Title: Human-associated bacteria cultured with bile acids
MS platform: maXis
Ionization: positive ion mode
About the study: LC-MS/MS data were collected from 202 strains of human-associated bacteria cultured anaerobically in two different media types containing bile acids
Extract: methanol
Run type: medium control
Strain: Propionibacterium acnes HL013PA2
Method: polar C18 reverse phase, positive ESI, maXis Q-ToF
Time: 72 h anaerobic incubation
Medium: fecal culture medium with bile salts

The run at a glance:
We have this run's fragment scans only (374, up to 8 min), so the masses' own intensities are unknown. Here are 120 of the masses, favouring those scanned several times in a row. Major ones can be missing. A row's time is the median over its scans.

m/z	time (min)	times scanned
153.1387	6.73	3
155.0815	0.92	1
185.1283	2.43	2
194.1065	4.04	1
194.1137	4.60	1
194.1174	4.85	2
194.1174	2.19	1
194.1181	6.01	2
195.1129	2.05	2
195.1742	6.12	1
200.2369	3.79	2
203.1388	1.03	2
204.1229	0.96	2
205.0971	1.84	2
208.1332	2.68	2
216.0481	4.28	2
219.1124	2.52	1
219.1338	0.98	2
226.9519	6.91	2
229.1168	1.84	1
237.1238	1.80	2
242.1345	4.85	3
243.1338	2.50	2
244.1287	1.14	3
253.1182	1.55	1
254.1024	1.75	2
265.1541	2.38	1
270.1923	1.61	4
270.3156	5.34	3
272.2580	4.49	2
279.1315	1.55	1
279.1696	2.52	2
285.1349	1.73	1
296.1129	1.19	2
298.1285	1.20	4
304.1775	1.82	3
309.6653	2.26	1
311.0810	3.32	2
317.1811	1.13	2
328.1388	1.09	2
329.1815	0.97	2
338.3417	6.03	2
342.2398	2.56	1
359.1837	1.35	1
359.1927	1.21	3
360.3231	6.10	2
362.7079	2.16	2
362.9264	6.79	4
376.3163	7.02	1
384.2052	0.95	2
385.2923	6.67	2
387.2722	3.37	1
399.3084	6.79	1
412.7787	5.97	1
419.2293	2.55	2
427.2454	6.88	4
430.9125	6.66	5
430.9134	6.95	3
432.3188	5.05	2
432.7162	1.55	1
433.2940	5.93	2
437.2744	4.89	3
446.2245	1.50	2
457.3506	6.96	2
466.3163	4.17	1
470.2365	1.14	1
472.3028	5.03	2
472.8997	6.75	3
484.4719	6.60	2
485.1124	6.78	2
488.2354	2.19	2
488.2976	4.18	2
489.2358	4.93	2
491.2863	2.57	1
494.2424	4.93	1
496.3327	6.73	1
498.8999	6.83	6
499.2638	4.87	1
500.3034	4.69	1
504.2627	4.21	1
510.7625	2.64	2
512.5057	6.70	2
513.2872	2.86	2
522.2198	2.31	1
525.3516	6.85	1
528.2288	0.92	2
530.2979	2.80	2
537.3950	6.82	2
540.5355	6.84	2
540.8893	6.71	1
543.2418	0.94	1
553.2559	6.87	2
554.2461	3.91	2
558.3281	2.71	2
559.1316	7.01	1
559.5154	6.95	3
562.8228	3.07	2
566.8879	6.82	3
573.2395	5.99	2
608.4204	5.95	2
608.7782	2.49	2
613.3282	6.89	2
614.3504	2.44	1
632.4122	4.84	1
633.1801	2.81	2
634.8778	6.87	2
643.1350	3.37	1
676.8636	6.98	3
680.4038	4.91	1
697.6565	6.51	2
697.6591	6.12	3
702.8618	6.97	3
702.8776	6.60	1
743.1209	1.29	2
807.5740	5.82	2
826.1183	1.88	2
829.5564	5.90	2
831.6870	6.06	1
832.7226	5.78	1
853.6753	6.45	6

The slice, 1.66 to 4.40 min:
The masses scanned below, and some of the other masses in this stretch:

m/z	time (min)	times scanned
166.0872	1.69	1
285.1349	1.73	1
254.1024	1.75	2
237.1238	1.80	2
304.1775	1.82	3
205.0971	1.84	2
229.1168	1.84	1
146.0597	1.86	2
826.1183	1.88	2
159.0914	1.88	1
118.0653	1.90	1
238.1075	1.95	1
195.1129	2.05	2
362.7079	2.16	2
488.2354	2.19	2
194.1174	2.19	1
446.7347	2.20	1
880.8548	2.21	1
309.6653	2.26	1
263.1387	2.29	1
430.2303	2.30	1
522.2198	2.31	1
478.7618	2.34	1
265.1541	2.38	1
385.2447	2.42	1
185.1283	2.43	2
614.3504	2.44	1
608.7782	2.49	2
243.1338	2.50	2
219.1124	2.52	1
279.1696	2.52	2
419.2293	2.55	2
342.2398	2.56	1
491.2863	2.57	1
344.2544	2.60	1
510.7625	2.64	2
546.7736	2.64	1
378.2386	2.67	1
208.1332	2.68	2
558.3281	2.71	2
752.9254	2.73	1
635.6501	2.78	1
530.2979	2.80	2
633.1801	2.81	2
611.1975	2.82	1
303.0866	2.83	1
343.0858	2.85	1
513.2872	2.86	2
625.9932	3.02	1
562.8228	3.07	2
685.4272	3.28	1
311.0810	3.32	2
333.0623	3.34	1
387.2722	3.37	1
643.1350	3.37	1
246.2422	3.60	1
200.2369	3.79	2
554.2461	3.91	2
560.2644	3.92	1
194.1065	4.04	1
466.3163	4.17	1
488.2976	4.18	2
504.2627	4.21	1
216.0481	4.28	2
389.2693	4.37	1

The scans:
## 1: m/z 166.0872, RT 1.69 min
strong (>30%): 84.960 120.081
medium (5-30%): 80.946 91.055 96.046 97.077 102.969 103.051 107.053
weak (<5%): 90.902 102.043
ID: Neutral losses: CH2O2 to 120.081, C2H5NO2 to 91.055. By mass alone: 120.081 C8H10N+.

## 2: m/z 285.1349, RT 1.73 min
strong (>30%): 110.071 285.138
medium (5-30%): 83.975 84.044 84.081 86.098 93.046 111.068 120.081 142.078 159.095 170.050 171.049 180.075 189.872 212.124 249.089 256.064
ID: Likely formula C15H16N4O2 ([M+H]+, ion C15H17N4O2+). This scan alone may not settle the call. Confidence 0.75.
Candidates for C15H16N4O2 [M+H]+, with the chance of each: CYCLO(-HIS-PHE), O=C1NC(Cc2cnc[nH]2)C(=O)NC1Cc1ccccc1 15% | something else 85%
Peak formulas, by exact mass: 84.044 = C4H6NO+ | 84.081 = C5H10N+ | 110.071 = C5H8N3+ | 120.081 = C8H10N+ | 142.078 = C11H10+• | 249.089 = C15H11N3O+•

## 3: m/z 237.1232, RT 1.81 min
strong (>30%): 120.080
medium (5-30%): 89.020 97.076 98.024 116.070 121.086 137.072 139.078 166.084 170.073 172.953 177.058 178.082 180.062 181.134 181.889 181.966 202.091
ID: Likely formula C12H16N2O3 ([M+H]+, ion C12H17N2O3+). Confidence 0.77.
Peak formulas, by exact mass: 97.076 = C5H9N2+ | 98.024 = C4H4NO2+ | 116.070 = C5H10NO2+ | 120.080 = C8H10N+

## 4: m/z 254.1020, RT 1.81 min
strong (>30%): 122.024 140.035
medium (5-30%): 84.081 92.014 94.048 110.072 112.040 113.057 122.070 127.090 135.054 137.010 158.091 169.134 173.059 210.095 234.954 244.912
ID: Likely formula C12H15NO5 ([M+H]+, ion C12H16NO5+). Confidence 0.77.
Peak formulas, by exact mass: 84.081 = C5H10N+ | 112.040 = C5H6NO2+ | 122.024 = C6H4NO2+ | 140.035 = C6H6NO3+ | 173.059 = C11H9O2+

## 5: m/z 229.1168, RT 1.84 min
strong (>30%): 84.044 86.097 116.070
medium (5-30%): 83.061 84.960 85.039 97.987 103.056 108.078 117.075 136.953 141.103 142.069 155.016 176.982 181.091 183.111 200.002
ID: The ion is C10H17N2O4+. This scan alone may not settle the call. Confidence 0.90.
Peak formulas, by exact mass: 83.061 = C4H7N2+ | 84.044 = C4H6NO+ | 85.039 = C3H5N2O+ | 86.097 = C5H12N+ | 97.987 = C3NO3+ | 116.070 = C5H10NO2+

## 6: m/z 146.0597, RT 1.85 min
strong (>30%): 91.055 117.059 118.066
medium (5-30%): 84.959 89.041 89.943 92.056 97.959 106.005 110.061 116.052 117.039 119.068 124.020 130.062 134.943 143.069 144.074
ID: The ion is C9H8NO+. This scan alone may not settle the call.

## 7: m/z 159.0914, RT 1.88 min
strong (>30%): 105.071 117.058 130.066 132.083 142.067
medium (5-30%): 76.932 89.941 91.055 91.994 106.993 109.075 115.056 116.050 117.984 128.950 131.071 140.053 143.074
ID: The ion is C10H11N2+. This scan alone may not settle the call.

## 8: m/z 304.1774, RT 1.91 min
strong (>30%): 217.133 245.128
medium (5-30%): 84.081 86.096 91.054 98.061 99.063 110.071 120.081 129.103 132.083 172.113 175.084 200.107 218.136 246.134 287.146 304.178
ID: Likely N=C(N)NCCCC1NC(=O)C(Cc2ccccc2)NC1=O or a close isomer (C15H21N5O2, [M+H]+). Confidence 0.76. Likely class: Carboxylic acids and derivatives.
Peak formulas, by exact mass: 84.081 = C5H10N+ | 86.096 = C5H12N+ | 91.054 = C7H7+ | 110.071 = C5H8N3+ | 120.081 = C8H10N+ | 129.103 = C6H13N2O+ | 172.113 = C12H14N+ | 200.107 = C13H14NO+ | 217.133 = C13H17N2O+ (C2H5N3O lost) | 245.128 = C14H17N2O2+ (CH5N3 lost) | 246.134 = C12H16N5O+ (C3H6O lost) | 304.178 = C15H22N5O2+ (precursor)

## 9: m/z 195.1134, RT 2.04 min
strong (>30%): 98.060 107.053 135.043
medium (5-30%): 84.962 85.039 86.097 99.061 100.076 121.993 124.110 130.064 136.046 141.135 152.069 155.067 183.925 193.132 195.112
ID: Ion formula probably C10H15N2O2+. Confidence 0.76.
Peak formulas, by exact mass: 85.039 = C3H5N2O+ | 86.097 = C5H12N+ | 98.060 = C5H8NO+ (C5H7NO lost) | 100.076 = C5H10NO+ (C5H5NO lost) | 135.043 = C8H7O2+ (C2H8N2 lost) | 195.112 = C10H15N2O2+ (precursor)

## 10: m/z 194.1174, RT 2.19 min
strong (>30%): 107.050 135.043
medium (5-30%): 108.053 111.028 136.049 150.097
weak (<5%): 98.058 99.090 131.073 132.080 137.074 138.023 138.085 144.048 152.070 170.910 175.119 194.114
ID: The ion is C11H16NO2+. This scan alone may not settle the call. Confidence 0.97.
Peak formulas, by exact mass: 107.050 = C7H7O+ (C4H9NO lost) | 135.043 = C8H7O2+ (C3H9N lost)

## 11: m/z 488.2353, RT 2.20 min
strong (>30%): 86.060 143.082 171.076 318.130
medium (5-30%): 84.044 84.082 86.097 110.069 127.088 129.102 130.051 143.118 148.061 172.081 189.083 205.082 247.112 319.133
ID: [M+H]+ of C20H33N5O9; a weak lead is CC(C)CC(NC(=O)CN)C(=O)N1CC(O)CC1C(=O)NCC(=O)NC(CCC(=O)O)C(=O)O or something close to it. Confidence 0.51.
Candidates for C20H33N5O9 [M+H]+, with the chance of each: CC(C)CC(NC(=O)CN)C(=O)N1CC(O)CC1C(=O)NCC(=O)NC(CCC(=O)O)C(=O)O 41% | CCC(C)C(NC(=O)CN)C(=O)N1CC(O)CC1C(=O)NCC(=O)NC(CCC(=O)O)C(=O)O (in silico) 4% | something else 55%
Peak formulas, by exact mass: 84.044 = C4H6NO+ | 84.082 = C5H10N+ | 86.060 = C4H8NO+ | 86.097 = C5H12N+ | 129.102 = C6H13N2O+ | 143.082 = C6H11N2O2+ | 143.118 = C7H15N2O+ | 171.076 = C7H11N2O3+ | 205.082 = C7H13N2O5+

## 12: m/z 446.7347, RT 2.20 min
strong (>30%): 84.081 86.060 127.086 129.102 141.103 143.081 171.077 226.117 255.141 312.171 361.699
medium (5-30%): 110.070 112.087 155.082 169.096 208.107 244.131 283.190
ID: By mass alone: 143.081 C6H11N2O2+, 141.103 C7H13N2O+, 110.070 C5H8N3+, 86.060 C4H8NO+, 84.081 C5H10N+.

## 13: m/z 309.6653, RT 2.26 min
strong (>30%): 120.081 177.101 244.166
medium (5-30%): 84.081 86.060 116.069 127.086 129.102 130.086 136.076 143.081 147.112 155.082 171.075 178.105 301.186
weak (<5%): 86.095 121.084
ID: By mass alone: 86.060 C4H8NO+, 84.081 C5H10N+.

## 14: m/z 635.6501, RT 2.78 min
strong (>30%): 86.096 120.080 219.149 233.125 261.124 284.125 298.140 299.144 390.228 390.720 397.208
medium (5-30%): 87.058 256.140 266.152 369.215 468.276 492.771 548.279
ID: By mass alone: 120.080 C8H10N+, 86.096 C5H12N+.

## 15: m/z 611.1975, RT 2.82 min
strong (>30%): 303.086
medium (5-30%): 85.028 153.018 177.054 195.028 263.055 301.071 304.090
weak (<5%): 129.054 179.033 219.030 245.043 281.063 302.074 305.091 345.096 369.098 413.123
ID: [M+H]+ of C28H34O15; a weak lead is Hesperidin, COc1ccc(C2CC(=O)c3c(O)cc(OC4OC(COC5OC(C)C(O)C(O)C5O)C(O)C(O)C4O)cc3O2)cc1O or something close to it. Confidence 0.52. Likely class: Flavonoids.
Peak formulas, by exact mass: 85.028 = C4H5O2+ | 153.018 = C7H5O4+ | 177.054 = C10H9O3+ | 179.033 = C9H7O4+ | 195.028 = C9H7O5+ | 263.055 = C13H11O6+ | 301.071 = C16H13O6+ | 303.086 = C16H15O6+

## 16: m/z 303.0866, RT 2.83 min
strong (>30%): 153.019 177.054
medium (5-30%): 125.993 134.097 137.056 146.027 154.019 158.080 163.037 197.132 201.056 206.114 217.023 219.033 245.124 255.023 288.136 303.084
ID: The ion is C16H15O6+. May be an in-source fragment.

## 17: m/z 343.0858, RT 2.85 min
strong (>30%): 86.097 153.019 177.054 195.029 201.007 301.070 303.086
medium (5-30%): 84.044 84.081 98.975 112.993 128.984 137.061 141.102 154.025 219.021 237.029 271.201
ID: By mass alone: 141.102 C7H13N2O+, 86.097 C5H12N+, 84.081 C5H10N+, 84.044 C4H6NO+.

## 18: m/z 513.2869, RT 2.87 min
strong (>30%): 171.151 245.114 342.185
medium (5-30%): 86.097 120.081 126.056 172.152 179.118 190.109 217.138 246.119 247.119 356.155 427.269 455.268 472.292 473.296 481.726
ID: By mass alone: 120.081 C8H10N+, 86.097 C5H12N+.

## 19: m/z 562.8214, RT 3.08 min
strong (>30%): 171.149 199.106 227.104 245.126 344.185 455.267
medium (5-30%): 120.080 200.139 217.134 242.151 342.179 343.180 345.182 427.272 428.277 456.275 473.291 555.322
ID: By mass alone: 171.149 C9H19N2O+, 120.080 C8H10N+.

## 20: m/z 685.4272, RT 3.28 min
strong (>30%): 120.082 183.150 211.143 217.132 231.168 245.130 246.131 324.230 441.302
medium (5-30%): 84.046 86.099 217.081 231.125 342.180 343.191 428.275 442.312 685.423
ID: Ion formula probably C36H57N6O7+. Confidence 0.58.
Candidates for C36H56N6O7 [M+H]+, with the chance of each: CCC(C)C(NC(=O)C(NC(=O)C1CCCN1C(=O)C(Cc1ccccc1)NC(=O)C1CCCN1)C(C)CC)C(=O)NC(C(=O)O)C(C)C 33% | something else 67%
Peak formulas, by exact mass: 211.143 = C11H19N2O2+ | 217.081 = C8H13N2O5+ | 231.125 = C12H15N4O+ | 342.180 = C19H24N3O3+ | 428.275 = C21H38N3O6+ | 441.302 = C17H41N6O7+ | 442.312 = C31H40NO+ | 685.423 = C36H57N6O7+ (precursor)

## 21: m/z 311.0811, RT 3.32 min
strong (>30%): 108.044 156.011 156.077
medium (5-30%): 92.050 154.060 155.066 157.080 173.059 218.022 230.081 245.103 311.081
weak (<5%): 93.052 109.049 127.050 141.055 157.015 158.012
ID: Likely Sulfadimethoxine, COc1cc(NS(=O)(=O)c2ccc(N)cc2)nc(OC)n1 (C12H14N4O4S, [M+H]+). Confidence 0.79. Likely class: Benzene and substituted derivatives.
Candidates for C12H14N4O4S [M+H]+, with the chance of each: Sulfadimethoxine, COc1cc(NS(=O)(=O)c2ccc(N)cc2)nc(OC)n1 79% | sulphamoprine, COc1cc(OC)nc(NS(=O)(=O)c2ccc(N)cc2)n1 9% | Sulfadoxine, COc1ncnc(NS(=O)(=O)c2ccc(N)cc2)c1OC 5% | something else 7%
Peak formulas, by exact mass: 92.050 = C6H6N+ | 108.044 = C6H6NO+ | 127.050 = C5H7N2O2+ | 154.060 = C6H8N3O2+ | 156.011 = C6H6NO2S+ | 156.077 = C6H10N3O2+ | 218.022 = C6H8N3O4S+ (C6H7N lost) | 245.103 = C12H13N4O2+ (H2O2S lost) | 311.081 = C12H15N4O4S+ (precursor)

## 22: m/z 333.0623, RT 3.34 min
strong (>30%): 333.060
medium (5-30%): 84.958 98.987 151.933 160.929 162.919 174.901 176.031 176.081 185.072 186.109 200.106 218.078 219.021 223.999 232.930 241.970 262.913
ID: Elutes with scan 21, and together they fit one molecule, C12H14N4O4S, as [M+H]+ there and [M+Na]+ here. That would make the ion C12H14N4NaO4S+.

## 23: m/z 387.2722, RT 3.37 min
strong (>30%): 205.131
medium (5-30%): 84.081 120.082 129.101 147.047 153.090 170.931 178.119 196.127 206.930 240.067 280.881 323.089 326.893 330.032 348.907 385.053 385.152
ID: The ion is C20H36N4NaO2+. This scan alone may not settle the call. Confidence 0.91.
Peak formulas, by exact mass: 84.081 = C5H10N+ | 153.090 = C9H13O2+ | 205.131 = C10H18N2NaO+

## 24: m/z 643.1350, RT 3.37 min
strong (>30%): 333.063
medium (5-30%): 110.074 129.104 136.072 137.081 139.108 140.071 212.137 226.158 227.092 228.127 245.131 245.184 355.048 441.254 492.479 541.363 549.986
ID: Appears at about the same time as scan 21, and together they fit one molecule, C12H14N4O4S, as [M+H]+ there and [2M+Na]+ here. That would make the ion C24H28N8NaO8S2+.
Peak formulas, by exact mass: 136.072 = C3H10N3O3+ | 137.081 = C5H13O4+ | 140.071 = C7H10NO2+ | 212.137 = C8H19N3NaO2+ | 226.158 = C16H20N+ | 228.127 = C9H18N5S+ | 245.184 = C8H21N8O+

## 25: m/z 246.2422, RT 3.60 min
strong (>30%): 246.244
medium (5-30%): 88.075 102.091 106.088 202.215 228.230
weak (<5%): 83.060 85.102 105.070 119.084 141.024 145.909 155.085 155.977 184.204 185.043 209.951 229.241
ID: The ion is C14H32NO2+. This scan alone may not settle the call.

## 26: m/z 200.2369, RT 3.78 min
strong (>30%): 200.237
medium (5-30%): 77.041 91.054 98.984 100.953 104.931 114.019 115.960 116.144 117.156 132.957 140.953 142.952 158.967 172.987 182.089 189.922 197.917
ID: Ion formula probably C13H30N+.

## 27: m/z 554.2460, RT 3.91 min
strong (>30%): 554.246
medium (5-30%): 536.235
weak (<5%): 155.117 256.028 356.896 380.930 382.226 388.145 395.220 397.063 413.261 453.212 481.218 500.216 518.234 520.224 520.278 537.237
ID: Neutral losses: H2O to 536.235, 3 H2O to 500.216.

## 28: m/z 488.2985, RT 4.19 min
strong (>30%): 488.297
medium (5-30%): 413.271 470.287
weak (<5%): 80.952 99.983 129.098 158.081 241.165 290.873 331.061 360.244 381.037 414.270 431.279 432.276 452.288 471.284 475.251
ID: Likely glycocholic acid, CC(CCC(=O)NCC(=O)O)C1CCC2C3C(O)CC4CC(O)CCC4(C)C3CC(O)C12C or a close isomer (C26H43NO6, [M+Na]+).

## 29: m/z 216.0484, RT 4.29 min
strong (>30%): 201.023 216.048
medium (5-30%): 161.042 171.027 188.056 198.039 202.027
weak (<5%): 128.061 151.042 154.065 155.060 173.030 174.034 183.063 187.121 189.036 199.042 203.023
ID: Ion formula probably C12H10NOS+. This scan alone may not settle the call. Confidence 0.83.
Candidates for C12H9NOS [M+H]+, with the chance of each: 10H-phenothiazine 5-oxide, O=S1c2ccccc2Nc2ccccc21 18% | something else 82%
Peak formulas, by exact mass: 128.061 = C10H8+• | 154.065 = C11H8N+ (CH2OS lost) | 161.042 = C10H9S+ (C2HNO lost) | 171.027 = C11H7S+ (CH3NO lost) | 189.036 = C11H9OS+ (HCN lost) | 201.023 = C11H7NOS+• | 216.048 = C12H10NOS+ (precursor)

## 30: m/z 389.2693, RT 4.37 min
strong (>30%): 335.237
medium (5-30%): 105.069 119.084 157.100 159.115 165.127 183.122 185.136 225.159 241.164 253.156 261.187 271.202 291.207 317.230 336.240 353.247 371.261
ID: The ion is C24H37O4+. Some main peaks are unassigned, so the spectrum may be mixed.

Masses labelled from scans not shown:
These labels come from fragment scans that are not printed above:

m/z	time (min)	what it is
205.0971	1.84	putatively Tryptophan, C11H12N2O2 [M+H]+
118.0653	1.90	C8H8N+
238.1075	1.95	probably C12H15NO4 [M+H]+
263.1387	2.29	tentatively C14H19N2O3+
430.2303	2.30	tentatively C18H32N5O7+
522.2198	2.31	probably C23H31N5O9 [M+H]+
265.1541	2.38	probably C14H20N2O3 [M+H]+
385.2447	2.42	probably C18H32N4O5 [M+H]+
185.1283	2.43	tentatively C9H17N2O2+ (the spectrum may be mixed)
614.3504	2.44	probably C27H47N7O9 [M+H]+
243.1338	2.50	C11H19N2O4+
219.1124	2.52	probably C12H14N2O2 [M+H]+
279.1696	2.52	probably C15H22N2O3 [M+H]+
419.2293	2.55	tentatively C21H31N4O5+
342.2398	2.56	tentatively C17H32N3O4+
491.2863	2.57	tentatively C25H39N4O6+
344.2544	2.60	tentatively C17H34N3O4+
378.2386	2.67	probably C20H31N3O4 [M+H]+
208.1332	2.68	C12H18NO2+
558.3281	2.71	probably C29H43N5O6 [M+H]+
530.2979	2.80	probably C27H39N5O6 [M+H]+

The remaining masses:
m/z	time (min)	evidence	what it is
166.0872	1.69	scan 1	unknown
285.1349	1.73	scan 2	probably C15H16N4O2 [M+H]+
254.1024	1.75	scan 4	probably C12H15NO5 [M+H]+
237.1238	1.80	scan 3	probably C12H16N2O3 [M+H]+
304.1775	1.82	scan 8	likely N=C(N)NCCCC1NC(=O)C(Cc2ccccc2)NC1=O or an isomer, C15H21N5O2 [M+H]+
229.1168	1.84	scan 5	probably C10H17N2O4+
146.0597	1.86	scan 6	probably C9H8NO+
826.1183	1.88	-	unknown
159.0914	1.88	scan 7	probably C10H11N2+
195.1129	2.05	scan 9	tentatively C10H15N2O2+
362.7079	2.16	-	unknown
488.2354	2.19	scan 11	tentatively CC(C)CC(NC(=O)CN)C(=O)N1CC(O)CC1C(=O)NCC(=O)NC(CCC(=O)O)C(=O)O or an isomer, C20H33N5O9 [M+H]+
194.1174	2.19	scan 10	probably C11H16NO2+
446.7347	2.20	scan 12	unknown
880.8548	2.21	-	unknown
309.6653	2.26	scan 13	unknown
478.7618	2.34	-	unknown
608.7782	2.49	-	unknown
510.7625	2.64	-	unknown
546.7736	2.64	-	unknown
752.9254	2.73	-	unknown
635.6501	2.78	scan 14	unknown
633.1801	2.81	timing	probably [M+Na]+ of the molecule that gives 611.1975 (tentatively Hesperidin or an isomer)
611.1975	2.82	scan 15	tentatively Hesperidin or an isomer, C28H34O15 [M+H]+
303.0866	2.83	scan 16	probably C16H15O6+
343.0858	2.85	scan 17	unknown
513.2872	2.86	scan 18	unknown
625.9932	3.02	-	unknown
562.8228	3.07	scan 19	unknown
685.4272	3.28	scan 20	tentatively C36H57N6O7+
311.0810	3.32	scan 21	likely Sulfadimethoxine, C12H14N4O4S [M+H]+, often an added standard
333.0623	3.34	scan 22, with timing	probably [M+Na]+ of the molecule that gives 311.0810 (likely Sulfadimethoxine), often an added standard
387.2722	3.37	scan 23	probably C20H36N4NaO2+
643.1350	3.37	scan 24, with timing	probably [2M+Na]+ of the molecule that gives 311.0810 (likely Sulfadimethoxine), often an added standard
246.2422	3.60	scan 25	probably C14H32NO2+
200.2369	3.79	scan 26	tentatively C13H30N+
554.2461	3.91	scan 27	unknown
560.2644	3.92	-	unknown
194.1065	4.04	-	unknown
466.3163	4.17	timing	probably [M+H]+ of the molecule that gives 488.2976 (likely glycocholic acid or an isomer)
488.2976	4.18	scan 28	likely glycocholic acid or an isomer, C26H43NO6 [M+Na]+
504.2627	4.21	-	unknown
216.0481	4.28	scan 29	tentatively C12H10NOS+
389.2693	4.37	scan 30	probably C24H37O4+ (the spectrum may be mixed)

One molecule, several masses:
- At 2.82 min, 2 masses probably come from one molecule, tentatively Hesperidin or an isomer (C28H34O15): 611.1975 [M+H]+ and 633.1801 [M+Na]+.
- At 3.32 min, 3 masses probably come from one molecule, likely Sulfadimethoxine (C12H14N4O4S), often an added standard: 311.0810 [M+H]+, 333.0623 [M+Na]+ and 643.1350 [2M+Na]+.
- At 4.18 min, 2 masses probably come from one molecule, likely glycocholic acid or an isomer (C26H43NO6): 488.2976 [M+Na]+ and 466.3163 [M+H]+.